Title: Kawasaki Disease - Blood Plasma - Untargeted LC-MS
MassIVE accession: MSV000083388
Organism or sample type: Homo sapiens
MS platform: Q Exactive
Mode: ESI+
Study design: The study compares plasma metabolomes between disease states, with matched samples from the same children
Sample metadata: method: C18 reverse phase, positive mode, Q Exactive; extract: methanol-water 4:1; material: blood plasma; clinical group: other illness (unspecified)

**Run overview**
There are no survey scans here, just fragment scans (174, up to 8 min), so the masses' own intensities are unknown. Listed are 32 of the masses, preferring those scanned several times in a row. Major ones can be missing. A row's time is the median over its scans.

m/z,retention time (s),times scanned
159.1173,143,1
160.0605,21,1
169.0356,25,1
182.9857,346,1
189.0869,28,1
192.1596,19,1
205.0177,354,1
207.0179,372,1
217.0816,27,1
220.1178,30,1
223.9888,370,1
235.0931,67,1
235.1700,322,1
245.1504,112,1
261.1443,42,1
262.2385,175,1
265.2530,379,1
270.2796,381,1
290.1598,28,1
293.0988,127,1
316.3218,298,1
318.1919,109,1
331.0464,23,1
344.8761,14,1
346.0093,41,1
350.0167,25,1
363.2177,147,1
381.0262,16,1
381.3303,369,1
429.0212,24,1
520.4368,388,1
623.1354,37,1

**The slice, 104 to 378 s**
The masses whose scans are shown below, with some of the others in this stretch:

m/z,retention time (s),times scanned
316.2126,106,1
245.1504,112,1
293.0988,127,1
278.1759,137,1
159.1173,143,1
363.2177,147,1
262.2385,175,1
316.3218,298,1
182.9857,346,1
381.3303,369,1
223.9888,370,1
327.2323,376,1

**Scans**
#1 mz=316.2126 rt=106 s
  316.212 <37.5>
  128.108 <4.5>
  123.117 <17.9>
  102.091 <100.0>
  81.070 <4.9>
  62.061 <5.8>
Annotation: Ion C16H30NO5+, likely [M+H]+ of C16H29NO5; structure open. Likely class: Fatty Acyls.
Possible structures for C16H29NO5 [M+H]+ (probability): 0.11 COC(=O)CCC(=O)OCCN1C(C)(C)CC(O)CC1(C)C | 0.03 CC1(C)CC(OC(=O)CCCC(=O)O)CC(C)(C)N1CCO (in silico) | 0.03 COC(=O)CCC(=O)OC1CC(C)(C)N(CCO)C(C)(C)C1 (in silico) | 0.83 other
Peak formulas, by exact mass: 62.061 C2H8NO+ | 81.070 C6H9+ | 102.091 C5H12NO+ | 123.117 C9H15+ | 128.108 C7H14NO+ | 316.212 precursor

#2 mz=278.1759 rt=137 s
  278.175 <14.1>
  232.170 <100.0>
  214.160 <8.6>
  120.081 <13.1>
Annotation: Ion C16H24NO3+, likely [M+H]+ of C16H23NO3; structure open. Likely class: Carboxylic acids and derivatives.
Peak formulas, by exact mass: 120.081 C8H10N+ | 214.160 C15H20N+ (CH2O2 + H2O lost) | 232.170 C15H22NO+ (CH2O2 lost) | 278.175 precursor

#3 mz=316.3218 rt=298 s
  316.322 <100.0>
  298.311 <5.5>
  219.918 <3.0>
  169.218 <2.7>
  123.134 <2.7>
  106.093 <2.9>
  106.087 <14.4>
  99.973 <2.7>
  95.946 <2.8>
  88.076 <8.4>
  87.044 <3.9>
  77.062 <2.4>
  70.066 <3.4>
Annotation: Ion formula C19H42NO2+; adduct and structure open.
Peak formulas, by exact mass: 87.044 C4H7O2+ | 298.311 C19H40NO+ (H2O lost) | 316.322 precursor

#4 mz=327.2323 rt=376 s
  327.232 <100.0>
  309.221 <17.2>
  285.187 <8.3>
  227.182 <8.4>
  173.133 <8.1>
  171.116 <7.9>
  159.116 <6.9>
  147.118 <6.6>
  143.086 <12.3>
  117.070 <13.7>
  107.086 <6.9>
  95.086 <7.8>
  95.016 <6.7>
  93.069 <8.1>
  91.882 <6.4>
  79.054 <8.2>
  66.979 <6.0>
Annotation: Ion formula C22H31O2+; adduct and structure open.
Peak formulas, by exact mass: 79.054 C6H7+ | 93.069 C7H9+ | 95.086 C7H11+ | 107.086 C8H11+ | 117.070 C9H9+ | 143.086 C11H11+ | 147.118 C11H15+ | 159.116 C12H15+ | 171.116 C13H15+ | 173.133 C13H17+ | 285.187 C19H25O2+ (C3H6 lost) | 309.221 C22H29O+ (H2O lost) | 327.232 precursor

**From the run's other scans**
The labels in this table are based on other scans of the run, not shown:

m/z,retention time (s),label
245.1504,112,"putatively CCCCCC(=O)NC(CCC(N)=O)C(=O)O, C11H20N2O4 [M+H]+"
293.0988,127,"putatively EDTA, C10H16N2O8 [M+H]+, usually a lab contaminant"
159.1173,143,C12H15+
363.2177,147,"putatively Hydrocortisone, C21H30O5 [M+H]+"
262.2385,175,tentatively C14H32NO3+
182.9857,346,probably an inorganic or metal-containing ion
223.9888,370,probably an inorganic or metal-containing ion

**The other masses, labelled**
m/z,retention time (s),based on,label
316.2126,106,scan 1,probably C16H29NO5 [M+H]+
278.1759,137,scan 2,probably C16H23NO3 [M+H]+
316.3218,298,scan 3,C19H42NO2+
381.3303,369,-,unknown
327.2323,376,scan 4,C22H31O2+